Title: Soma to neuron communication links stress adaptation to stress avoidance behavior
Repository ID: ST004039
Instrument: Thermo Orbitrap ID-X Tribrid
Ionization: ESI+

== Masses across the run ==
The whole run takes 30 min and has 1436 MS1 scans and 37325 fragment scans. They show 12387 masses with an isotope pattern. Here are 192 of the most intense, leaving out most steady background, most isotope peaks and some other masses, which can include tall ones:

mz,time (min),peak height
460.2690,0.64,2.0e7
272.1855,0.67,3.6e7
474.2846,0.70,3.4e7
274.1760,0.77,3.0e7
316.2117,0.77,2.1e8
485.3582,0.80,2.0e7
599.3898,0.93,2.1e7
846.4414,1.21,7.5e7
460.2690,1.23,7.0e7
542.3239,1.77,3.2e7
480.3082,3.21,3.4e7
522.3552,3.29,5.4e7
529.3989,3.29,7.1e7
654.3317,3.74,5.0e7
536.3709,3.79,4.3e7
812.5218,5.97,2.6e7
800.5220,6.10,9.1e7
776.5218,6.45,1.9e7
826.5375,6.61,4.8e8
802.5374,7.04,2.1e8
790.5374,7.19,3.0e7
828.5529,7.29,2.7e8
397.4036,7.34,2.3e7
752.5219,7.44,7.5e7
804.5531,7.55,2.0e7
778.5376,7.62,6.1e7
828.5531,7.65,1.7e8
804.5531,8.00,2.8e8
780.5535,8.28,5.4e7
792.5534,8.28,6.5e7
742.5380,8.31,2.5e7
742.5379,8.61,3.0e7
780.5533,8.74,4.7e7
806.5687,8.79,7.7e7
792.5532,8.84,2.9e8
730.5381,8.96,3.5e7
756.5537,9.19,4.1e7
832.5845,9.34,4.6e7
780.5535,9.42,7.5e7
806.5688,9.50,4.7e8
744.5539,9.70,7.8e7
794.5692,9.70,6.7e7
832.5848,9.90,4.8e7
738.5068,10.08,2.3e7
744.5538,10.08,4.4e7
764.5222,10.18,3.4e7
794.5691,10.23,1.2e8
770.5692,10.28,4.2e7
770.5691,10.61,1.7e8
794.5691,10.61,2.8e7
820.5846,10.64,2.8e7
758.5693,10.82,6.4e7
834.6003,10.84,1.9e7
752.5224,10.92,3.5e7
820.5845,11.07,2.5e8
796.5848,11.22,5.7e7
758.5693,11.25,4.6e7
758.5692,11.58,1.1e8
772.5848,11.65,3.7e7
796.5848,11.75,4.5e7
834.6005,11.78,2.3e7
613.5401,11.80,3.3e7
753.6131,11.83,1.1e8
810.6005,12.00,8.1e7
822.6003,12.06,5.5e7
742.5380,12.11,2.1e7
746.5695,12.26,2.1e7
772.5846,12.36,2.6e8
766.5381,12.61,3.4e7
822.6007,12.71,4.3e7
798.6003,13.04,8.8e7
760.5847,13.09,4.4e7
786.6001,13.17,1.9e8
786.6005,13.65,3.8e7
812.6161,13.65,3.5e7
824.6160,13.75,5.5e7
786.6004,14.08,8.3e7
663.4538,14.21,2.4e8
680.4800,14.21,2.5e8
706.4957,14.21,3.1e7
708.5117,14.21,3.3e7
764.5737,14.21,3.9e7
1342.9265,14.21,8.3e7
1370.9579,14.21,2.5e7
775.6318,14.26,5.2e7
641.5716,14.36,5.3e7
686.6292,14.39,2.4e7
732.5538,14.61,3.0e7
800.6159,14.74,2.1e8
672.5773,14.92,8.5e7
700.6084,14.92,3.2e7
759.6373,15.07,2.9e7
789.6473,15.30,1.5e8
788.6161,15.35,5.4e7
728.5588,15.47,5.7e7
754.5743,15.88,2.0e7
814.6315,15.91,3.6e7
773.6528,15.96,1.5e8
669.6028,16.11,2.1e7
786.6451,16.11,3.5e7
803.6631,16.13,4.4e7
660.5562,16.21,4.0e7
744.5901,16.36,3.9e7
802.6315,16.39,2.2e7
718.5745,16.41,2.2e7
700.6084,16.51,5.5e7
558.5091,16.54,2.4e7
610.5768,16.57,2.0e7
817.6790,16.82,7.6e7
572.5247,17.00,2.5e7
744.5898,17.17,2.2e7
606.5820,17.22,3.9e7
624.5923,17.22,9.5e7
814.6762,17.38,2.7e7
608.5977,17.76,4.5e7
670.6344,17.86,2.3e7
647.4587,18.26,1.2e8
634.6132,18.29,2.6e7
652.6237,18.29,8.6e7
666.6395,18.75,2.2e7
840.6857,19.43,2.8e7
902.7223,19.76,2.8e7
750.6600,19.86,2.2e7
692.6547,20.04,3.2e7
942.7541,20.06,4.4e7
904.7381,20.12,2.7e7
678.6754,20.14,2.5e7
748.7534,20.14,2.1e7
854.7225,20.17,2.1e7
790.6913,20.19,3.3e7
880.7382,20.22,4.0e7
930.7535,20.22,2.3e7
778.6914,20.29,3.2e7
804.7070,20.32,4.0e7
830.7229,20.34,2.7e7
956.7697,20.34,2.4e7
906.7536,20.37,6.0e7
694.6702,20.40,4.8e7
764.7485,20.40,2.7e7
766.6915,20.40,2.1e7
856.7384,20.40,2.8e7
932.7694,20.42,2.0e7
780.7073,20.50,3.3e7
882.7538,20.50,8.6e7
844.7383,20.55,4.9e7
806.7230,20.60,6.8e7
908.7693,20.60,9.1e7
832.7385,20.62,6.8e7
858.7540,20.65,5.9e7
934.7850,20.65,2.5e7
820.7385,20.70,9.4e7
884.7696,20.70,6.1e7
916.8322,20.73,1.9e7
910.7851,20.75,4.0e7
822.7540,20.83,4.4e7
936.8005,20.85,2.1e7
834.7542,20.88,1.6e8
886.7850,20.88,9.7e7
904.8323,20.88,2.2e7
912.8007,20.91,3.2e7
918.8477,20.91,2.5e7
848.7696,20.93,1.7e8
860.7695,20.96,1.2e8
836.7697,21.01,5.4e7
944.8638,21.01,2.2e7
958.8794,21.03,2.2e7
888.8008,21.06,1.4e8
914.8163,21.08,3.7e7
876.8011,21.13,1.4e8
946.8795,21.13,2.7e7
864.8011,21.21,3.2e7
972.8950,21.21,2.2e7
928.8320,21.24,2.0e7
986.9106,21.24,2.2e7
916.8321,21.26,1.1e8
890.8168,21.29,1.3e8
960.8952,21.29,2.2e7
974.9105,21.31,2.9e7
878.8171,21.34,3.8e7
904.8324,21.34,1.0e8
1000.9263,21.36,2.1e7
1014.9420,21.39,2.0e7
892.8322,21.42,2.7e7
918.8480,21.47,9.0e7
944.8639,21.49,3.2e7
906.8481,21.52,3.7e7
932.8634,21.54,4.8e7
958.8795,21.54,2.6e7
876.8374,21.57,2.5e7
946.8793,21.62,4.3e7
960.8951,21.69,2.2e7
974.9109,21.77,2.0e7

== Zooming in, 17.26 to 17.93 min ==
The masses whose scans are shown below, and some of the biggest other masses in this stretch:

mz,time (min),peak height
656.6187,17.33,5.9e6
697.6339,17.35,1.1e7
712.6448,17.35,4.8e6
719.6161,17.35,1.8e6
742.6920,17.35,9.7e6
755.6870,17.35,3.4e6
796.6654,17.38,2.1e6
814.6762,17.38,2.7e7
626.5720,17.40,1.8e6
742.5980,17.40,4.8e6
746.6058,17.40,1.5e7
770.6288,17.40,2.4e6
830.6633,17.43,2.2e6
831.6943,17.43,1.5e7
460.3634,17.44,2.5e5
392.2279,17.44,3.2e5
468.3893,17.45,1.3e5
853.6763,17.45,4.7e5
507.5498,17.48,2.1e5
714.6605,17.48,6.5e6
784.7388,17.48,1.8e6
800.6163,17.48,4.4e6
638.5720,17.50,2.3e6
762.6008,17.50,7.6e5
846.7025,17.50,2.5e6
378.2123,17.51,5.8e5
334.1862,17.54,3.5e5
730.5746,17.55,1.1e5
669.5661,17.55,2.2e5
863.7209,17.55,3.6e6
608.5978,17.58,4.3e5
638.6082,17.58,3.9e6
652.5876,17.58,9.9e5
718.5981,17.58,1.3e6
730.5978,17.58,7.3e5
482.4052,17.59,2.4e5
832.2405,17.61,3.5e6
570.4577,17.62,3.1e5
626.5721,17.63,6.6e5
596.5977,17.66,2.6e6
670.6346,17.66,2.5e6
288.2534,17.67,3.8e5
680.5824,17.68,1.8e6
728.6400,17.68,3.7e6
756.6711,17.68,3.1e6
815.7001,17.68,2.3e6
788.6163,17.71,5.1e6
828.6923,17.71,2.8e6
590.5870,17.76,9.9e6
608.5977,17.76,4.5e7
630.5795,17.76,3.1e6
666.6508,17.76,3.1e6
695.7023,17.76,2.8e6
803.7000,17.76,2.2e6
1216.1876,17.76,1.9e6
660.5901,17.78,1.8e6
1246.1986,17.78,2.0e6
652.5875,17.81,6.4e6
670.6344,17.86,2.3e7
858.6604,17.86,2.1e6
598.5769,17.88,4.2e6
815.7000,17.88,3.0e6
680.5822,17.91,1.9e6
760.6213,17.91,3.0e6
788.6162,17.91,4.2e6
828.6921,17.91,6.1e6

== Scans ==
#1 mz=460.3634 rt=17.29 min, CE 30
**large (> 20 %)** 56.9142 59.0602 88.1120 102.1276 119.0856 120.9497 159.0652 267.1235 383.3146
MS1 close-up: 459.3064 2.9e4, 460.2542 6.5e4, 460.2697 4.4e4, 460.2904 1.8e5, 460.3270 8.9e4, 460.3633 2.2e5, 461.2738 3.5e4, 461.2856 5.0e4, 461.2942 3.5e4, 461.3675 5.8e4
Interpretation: Composition C25H50NO6+; not identified further. (p = 0.96).
Peaks: 119.0856 C9H11+ | 159.0652 C7H11O4+ | 383.3146 C23H43O4+ loss of C2H7NO2

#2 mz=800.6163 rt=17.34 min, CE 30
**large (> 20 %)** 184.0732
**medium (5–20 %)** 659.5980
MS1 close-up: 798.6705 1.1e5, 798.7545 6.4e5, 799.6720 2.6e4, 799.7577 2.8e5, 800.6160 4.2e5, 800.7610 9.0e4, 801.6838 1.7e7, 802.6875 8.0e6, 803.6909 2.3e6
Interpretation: Composition C45H87NO8P+; not identified further. (p = 0.98).
Peaks: 184.0732 C5H15NO4P+ | 659.5980 C43H79O4+ loss of C2H8NO4P

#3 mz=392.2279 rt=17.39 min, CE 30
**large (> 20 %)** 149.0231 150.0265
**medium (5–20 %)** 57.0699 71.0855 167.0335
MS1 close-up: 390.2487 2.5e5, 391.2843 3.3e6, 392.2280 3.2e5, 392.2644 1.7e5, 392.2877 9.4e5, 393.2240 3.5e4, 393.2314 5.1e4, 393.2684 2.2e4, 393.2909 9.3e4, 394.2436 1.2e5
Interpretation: Ion formula probably C18H34NO8+. This ion alone may not settle the call. (p = 0.69) The spectrum may be mixed.
Peaks: 57.0699 C4H9+ | 71.0855 C5H11+ | 149.0231 C8H5O3+ | 167.0335 C8H7O4+

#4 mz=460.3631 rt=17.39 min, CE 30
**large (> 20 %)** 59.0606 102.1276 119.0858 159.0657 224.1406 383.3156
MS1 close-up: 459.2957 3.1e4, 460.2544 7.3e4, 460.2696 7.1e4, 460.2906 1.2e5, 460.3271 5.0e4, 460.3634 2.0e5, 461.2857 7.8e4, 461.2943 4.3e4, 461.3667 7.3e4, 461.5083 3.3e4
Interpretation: Composition C25H50NO6+; not identified further. (p = 0.96).
Peaks: 119.0858 C9H11+ | 159.0657 C7H11O4+ | 224.1406 C13H20O3+• | 383.3156 C23H43O4+ loss of C2H7NO2

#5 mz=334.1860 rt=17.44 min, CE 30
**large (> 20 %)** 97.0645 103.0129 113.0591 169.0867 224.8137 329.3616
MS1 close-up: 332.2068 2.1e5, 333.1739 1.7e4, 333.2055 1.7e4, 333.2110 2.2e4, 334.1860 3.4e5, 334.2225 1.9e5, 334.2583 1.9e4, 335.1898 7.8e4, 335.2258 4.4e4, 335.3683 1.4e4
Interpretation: Ion formula probably C15H28NO7+. A better scan would help confirm this.

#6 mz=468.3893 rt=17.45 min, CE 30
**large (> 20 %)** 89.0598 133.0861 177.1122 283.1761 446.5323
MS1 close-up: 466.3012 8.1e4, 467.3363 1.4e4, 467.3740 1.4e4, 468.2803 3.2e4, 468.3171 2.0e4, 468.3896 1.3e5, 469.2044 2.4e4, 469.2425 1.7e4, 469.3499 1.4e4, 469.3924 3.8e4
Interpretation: C24H54NO7+; most likely C24H50O7 as [M+NH4]+. No structure assigned. (p = 0.77).
Ranked candidates for C24H50O7 [M+NH4]+: 0.14 Hexaethylene glycol monododecyl ether, CCCCCCCCCCCCOCCOCCOCCOCCOCCOCCO | 0.10 CCCCCCCCCCC(C)OCCOCCOCCOCCOCCOCCO (in silico) | 0.05 CC(C)CC(C)CC(CC(C)C)OCCOCCOCCOCCOCCOCCO | 0.71 other

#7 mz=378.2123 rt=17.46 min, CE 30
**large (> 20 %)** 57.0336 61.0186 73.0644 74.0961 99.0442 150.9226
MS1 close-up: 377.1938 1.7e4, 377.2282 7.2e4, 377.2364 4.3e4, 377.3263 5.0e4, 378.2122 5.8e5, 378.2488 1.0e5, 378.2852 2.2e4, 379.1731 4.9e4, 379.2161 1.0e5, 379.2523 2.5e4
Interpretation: Ion formula probably C17H32NO8+. A better scan would help confirm this. (p = 0.89).
Peaks: 57.0336 C3H5O+ | 73.0644 C4H9O+ | 99.0442 C5H7O2+

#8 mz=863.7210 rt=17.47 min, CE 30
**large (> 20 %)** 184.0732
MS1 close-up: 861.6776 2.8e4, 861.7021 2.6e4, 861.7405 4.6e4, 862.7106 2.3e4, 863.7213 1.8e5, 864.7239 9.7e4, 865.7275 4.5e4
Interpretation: C48H100N2O8P+; most likely C48H96NO8P as [M+NH4]+. No structure assigned. (p = 0.75).
Peaks: 184.0732 C5H15NO4P+

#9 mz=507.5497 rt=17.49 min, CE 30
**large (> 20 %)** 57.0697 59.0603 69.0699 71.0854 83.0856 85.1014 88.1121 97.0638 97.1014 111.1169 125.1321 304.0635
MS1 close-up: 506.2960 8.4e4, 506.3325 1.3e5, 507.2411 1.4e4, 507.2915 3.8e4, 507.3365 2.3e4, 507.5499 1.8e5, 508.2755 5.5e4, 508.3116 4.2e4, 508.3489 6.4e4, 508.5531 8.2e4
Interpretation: Ion formula probably C35H71O+. (p = 0.64) The spectrum may be mixed.
Peaks: 57.0697 C4H9+ | 69.0699 C5H9+ | 71.0854 C5H11+ | 83.0856 C6H11+ | 85.1014 C6H13+ | 97.1014 C7H13+ | 111.1169 C8H15+ | 125.1321 C9H17+
Ranked candidates for C35H70O [M+H]+: 0.05 6-pentatriacontanone, CCCCCCCCCCCCCCCCCCCCCCCCCCCCCC(=O)CCCCC | 0.04 18-pentatriacontanone, CCCCCCCCCCCCCCCCCC(=O)CCCCCCCCCCCCCCCCC | 0.04 pentatriacontan-16-one, CCCCCCCCCCCCCCCCCCCC(=O)CCCCCCCCCCCCCCC | 0.04 pentatriacontan-8-one, CCCCCCCCCCCCCCCCCCCCCCCCCCCC(=O)CCCCCCC | 0.83 other

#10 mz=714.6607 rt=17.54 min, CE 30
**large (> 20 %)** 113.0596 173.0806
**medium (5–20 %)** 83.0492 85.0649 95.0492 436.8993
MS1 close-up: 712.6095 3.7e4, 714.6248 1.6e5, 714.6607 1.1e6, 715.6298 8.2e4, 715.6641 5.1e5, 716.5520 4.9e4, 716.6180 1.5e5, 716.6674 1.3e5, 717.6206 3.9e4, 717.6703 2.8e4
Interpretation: C43H88NO6+ fits the precursor's mass; [M+NH4]+ of C43H84O6. Structure not assigned.
Peaks: 83.0492 C5H7O+ | 85.0649 C5H9O+ | 95.0492 C6H7O+ | 113.0596 C6H9O2+ | 173.0806 C8H13O4+

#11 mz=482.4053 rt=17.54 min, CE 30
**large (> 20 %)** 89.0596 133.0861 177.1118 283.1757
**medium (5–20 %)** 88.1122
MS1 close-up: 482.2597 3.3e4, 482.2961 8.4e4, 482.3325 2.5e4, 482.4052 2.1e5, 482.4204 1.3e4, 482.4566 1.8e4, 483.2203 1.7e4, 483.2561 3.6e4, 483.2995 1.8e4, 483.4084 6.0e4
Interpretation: C25H56NO7+; most likely C25H52O7 as [M+NH4]+. No structure assigned. (p = 0.93).
Ranked candidates for C25H52O7 [M+NH4]+: 0.28 CCCCCCCCCCCCCOCCOCCOCCOCCOCCOCCO | 0.06 CCCCCCCCCCCC(C)OCCOCCOCCOCCOCCOCCO (in silico) | 0.66 other

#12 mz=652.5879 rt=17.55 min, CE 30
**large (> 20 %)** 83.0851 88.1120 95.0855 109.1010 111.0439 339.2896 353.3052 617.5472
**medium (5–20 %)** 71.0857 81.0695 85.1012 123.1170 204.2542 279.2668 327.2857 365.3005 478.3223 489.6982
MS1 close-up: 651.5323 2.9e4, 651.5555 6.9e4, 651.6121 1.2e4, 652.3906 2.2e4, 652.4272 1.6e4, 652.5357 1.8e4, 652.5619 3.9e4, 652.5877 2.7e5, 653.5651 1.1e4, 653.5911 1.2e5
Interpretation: Composition C40H78NO5+; not identified further. (p = 1.00). Class: Glycerolipids.
Peaks: 71.0857 C5H11+ | 81.0695 C6H9+ | 83.0851 C6H11+ | 85.1012 C6H13+ | 95.0855 C7H11+ | 109.1010 C8H13+ | 111.0439 C6H7O2+ | 123.1170 C9H15+ | 279.2668 C19H35O+ | 339.2896 C21H39O3+ | 353.3052 C22H41O3+

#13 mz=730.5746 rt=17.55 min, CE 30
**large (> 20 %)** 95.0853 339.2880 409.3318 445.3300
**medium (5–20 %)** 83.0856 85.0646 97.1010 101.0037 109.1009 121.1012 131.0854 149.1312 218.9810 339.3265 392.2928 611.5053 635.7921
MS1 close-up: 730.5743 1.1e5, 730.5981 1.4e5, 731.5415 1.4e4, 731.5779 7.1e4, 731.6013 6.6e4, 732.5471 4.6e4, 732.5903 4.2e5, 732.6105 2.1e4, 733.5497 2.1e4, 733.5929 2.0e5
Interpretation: Composition C41H81NO7P+; not identified further. (p = 0.99). Class: Glycerophospholipids.
Peaks: 83.0856 C6H11+ | 85.0646 C5H9O+ | 95.0853 C7H11+ | 97.1010 C7H13+ | 109.1009 C8H13+ | 121.1012 C9H13+ | 131.0854 C10H11+ | 339.2880 C21H39O3+ | 392.2928 C20H43NO4P+

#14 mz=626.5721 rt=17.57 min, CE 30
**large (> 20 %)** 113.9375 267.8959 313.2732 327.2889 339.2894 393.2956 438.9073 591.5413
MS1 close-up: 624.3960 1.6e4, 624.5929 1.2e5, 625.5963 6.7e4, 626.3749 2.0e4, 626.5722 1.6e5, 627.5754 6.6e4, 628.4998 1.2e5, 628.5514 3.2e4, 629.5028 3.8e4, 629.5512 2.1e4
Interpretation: C38H76NO5+; most likely C38H72O5 as [M+NH4]+. No structure assigned. (p = 0.96).
Peaks: 313.2732 C19H37O3+ | 327.2889 C20H39O3+ | 339.2894 C21H39O3+

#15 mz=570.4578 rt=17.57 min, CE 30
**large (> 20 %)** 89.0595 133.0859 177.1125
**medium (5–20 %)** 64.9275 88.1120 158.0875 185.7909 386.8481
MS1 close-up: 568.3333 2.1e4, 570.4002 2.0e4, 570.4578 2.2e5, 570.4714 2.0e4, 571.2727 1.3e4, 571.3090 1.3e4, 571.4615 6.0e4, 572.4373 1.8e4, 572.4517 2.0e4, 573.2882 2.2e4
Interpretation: C29H64NO9+; most likely C29H60O9 as [M+NH4]+. No structure assigned. (p = 0.91). Class: Organooxygen compounds.
Peaks: 89.0595 C4H9O2+ | 133.0859 C6H13O3+ | 177.1125 C8H17O4+
Ranked candidates for C29H60O9 [M+NH4]+: 0.26 CCCCCCCCCCCC(C)OCCOCCOCCOCCOCCOCCOCCOCCO | 0.14 CCCCCCCCCCCCCOCCOCCOCCOCCOCCOCCOCCOCCO | 0.04 CCCCCCCCCCC(CC)OCCOCCOCCOCCOCCOCCOCCOCCO (in silico) | 0.03 CCCCCCC(CCCCCC)OCCOCCOCCOCCOCCOCCOCCOCCO (in silico) | 0.53 other

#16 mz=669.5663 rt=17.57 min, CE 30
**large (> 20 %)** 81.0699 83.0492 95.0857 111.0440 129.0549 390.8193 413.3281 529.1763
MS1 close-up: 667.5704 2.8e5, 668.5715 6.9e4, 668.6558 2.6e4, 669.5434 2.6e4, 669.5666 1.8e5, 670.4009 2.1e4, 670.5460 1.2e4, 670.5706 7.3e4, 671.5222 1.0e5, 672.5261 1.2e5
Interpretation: C40H77O7+; most likely C40H76O7 as [M+H]+. No structure assigned. (p = 0.91).
Peaks: 81.0699 C6H9+ | 83.0492 C5H7O+ | 95.0857 C7H11+ | 111.0440 C6H7O2+ | 129.0549 C6H9O3+

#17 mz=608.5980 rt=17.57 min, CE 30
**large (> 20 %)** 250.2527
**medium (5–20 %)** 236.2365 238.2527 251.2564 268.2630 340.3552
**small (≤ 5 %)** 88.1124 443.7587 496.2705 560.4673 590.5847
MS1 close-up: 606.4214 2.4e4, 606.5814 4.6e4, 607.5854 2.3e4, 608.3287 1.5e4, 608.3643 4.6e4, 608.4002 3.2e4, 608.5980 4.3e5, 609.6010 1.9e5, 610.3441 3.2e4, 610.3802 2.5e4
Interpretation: Composition C39H78NO3+; not identified further. (p = 1.00).
Peaks: 88.1124 C5H14N+ | 236.2365 C16H30N+ | 238.2527 C16H32N+ | 250.2527 C17H32N+ | 268.2630 C17H34NO+ | 590.5847 C39H76NO2+ loss of H2O

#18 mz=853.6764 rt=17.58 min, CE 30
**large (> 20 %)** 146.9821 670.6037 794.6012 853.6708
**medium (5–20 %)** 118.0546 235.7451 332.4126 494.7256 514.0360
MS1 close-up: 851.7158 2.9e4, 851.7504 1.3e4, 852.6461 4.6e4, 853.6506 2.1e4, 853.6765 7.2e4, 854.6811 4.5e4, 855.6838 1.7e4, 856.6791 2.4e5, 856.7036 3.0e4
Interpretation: Lipid SM 42:1;O3 (C47H95N2O7P, [M+Na]+); chains and positions are not fixed. (p = 0.91).
Peaks: 146.9821 C2H5NaO4P+ | 794.6012 C44H86NNaO7P+ loss of C3H9N | 853.6708 precursor

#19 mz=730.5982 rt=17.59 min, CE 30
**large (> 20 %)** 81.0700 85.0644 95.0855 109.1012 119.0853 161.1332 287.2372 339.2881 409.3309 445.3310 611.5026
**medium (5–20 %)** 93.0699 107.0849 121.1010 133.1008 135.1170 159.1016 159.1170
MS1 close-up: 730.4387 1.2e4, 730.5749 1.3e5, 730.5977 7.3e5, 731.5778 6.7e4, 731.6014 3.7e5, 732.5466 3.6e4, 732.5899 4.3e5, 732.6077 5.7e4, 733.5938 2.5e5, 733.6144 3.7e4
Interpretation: Ion formula probably C45H80NO6+.
Peaks: 81.0700 C6H9+ | 85.0644 C5H9O+ | 93.0699 C7H9+ | 95.0855 C7H11+ | 107.0849 C8H11+ | 109.1012 C8H13+ | 119.0853 C9H11+ | 121.1010 C9H13+ | 133.1008 C10H13+ | 135.1170 C10H15+ | 159.1016 C8H15O3+ | 159.1170 C12H15+ | 287.2372 C20H31O+ | 339.2881 C21H39O3+ | 409.3309 C25H45O4+ | 445.3310 C28H45O4+ | 611.5026 C40H67O4+ loss of C5H13NO2

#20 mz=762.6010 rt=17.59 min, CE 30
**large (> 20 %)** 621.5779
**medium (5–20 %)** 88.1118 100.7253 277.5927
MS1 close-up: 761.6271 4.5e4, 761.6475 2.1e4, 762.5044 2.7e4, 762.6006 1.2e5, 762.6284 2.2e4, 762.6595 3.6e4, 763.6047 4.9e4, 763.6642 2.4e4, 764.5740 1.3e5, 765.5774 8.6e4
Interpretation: Composition C42H85NO8P+; not identified further. A better scan would help confirm this.

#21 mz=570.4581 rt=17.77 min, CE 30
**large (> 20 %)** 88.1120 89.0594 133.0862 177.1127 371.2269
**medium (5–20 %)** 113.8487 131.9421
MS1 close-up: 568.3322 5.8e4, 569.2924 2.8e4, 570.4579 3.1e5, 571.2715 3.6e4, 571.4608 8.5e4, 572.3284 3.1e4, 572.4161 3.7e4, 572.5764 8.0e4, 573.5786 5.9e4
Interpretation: Composition C29H64NO9+; not identified further. (p = 0.97). Class: Organooxygen compounds.
Peaks: 89.0594 C4H9O2+ | 133.0862 C6H13O3+ | 177.1127 C8H17O4+ | 371.2269 C16H35O9+ loss of C13H29N

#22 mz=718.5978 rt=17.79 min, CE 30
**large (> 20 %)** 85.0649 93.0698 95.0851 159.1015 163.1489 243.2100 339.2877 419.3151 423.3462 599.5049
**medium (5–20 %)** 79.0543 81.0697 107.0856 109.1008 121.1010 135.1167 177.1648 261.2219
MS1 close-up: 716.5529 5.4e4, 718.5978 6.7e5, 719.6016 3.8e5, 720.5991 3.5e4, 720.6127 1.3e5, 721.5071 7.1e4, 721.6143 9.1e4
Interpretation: Composition C44H80NO6+; not identified further. (p = 0.99). Class: Glycerolipids.
Peaks: 79.0543 C6H7+ | 81.0697 C6H9+ | 85.0649 C5H9O+ | 93.0698 C7H9+ | 95.0851 C7H11+ | 107.0856 C8H11+ | 109.1008 C8H13+ | 121.1010 C9H13+ | 135.1167 C10H15+ | 159.1015 C8H15O3+ | 243.2100 C18H27+ | 339.2877 C21H39O3+ | 419.3151 C26H43O4+ | 423.3462 C26H47O4+ | 599.5049 C42H65NO+•

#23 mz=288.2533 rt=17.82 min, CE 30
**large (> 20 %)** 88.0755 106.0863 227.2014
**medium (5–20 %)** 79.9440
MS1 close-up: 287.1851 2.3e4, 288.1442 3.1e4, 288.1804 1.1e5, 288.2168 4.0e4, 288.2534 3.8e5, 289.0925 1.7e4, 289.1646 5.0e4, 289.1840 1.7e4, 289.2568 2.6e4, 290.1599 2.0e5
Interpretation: Lauryl diethanolamide, CCCCCCCCCCCC(=O)N(CCO)CCO or a close isomer (C16H33NO3, [M+H]+). (p = 0.99).
Peaks: 88.0755 C4H10NO+ | 106.0863 C4H12NO2+ loss of C12H22O
Ranked candidates for C16H33NO3 [M+H]+: 0.16 Lauryl diethanolamide, CCCCCCCCCCCC(=O)N(CCO)CCO | 0.84 other

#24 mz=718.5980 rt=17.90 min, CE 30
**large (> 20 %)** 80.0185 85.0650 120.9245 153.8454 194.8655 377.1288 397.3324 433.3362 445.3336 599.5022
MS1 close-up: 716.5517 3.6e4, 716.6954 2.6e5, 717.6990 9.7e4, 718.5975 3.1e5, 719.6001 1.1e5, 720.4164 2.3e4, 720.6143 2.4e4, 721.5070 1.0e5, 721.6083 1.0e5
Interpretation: Ion formula probably C44H80NO6+. A better scan would help confirm this.

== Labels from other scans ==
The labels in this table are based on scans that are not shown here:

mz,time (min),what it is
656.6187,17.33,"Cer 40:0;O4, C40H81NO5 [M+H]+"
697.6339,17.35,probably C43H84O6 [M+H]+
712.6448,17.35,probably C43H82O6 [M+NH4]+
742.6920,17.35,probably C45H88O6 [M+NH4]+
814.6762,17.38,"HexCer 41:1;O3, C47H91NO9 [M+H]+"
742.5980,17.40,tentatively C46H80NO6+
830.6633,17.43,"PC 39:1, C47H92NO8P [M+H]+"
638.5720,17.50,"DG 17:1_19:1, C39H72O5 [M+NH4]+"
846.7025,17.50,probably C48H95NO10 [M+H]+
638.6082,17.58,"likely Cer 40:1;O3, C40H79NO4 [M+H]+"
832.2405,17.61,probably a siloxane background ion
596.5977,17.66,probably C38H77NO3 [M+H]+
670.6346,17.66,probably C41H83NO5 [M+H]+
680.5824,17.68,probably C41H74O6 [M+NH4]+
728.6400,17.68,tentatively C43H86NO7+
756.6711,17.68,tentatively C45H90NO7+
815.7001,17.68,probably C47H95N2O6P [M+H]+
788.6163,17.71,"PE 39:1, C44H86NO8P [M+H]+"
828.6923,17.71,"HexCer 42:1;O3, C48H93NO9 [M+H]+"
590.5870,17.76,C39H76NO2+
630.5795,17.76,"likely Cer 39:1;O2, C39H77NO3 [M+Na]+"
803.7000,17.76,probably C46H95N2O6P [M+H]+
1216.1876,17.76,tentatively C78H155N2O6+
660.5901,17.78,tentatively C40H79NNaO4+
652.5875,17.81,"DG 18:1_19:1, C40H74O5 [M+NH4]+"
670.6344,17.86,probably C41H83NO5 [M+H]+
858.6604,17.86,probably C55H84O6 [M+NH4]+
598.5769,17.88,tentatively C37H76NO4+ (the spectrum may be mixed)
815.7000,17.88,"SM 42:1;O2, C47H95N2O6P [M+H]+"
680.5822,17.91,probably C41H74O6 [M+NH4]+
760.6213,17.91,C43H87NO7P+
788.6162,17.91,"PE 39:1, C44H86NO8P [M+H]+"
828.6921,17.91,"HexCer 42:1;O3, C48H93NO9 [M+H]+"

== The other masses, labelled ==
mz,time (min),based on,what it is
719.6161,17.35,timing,probably [M+Na]+ of the molecule that gives 697.6339 (C43H84O6)
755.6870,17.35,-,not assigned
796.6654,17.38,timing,probably [M+H-H2O]+ of the molecule that gives 814.6762 (HexCer 41:1;O3)
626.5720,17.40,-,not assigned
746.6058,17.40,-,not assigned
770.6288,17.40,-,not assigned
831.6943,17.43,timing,probably [M+H]+ of the molecule that gives 853.6763 (SM 42:1;O3)
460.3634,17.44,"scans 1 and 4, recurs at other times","C25H50NO6+ (perhaps background, or a peak's tail)"
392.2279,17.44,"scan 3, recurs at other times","tentatively C18H34NO8+ (the spectrum may be mixed) (perhaps background, or a peak's tail)"
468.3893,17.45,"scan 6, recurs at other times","probably C24H50O7 [M+NH4]+ (perhaps background, or a peak's tail)"
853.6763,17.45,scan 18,"SM 42:1;O3, C47H95N2O7P [M+Na]+"
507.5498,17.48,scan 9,tentatively C35H71O+ (the spectrum may be mixed)
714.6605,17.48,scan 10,probably C43H84O6 [M+NH4]+
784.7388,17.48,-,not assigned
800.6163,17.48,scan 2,C45H87NO8P+
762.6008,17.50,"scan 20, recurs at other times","probably C42H85NO8P+ (perhaps background, or a peak's tail)"
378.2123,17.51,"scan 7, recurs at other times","tentatively C17H32NO8+ (perhaps background, or a peak's tail)"
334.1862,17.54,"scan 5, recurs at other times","tentatively C15H28NO7+ (perhaps background, or a peak's tail)"
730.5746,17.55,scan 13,C41H81NO7P+
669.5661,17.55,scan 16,probably C40H76O7 [M+H]+
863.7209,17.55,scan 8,probably C48H96NO8P [M+NH4]+
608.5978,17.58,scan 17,C39H78NO3+
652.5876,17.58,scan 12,C40H78NO5+
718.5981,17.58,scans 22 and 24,C44H80NO6+
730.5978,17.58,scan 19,tentatively C45H80NO6+
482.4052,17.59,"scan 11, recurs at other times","probably C25H52O7 [M+NH4]+ (perhaps background, or a peak's tail)"
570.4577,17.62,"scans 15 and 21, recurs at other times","probably C29H60O9 [M+NH4]+ (perhaps background, or a peak's tail)"
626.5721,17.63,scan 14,probably C38H72O5 [M+NH4]+
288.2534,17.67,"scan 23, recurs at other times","Lauryl diethanolamide or an isomer, C16H33NO3 [M+H]+, usually a lab contaminant (perhaps background, or a peak's tail)"
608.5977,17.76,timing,probably [M+H]+ of the molecule that gives 630.5795 (likely Cer 39:1;O2)
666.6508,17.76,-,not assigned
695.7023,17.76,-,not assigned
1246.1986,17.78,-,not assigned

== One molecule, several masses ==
- At 17.35 min, 2 masses probably come from one molecule, C43H84O6: 697.6339 [M+H]+ and 719.6161 [M+Na]+.
- At 17.38 min, 2 masses probably come from one molecule, HexCer 41:1;O3 (C47H91NO9): 814.6762 [M+H]+ and 796.6654 [M+H-H2O]+.
- At 17.45 min, 2 masses probably come from one molecule, SM 42:1;O3 (C47H95N2O7P): 853.6763 [M+Na]+ and 831.6943 [M+H]+.
- At 17.76 min, 2 masses probably come from one molecule, likely Cer 39:1;O2 (C39H77NO3): 630.5795 [M+Na]+ and 608.5977 [M+H]+.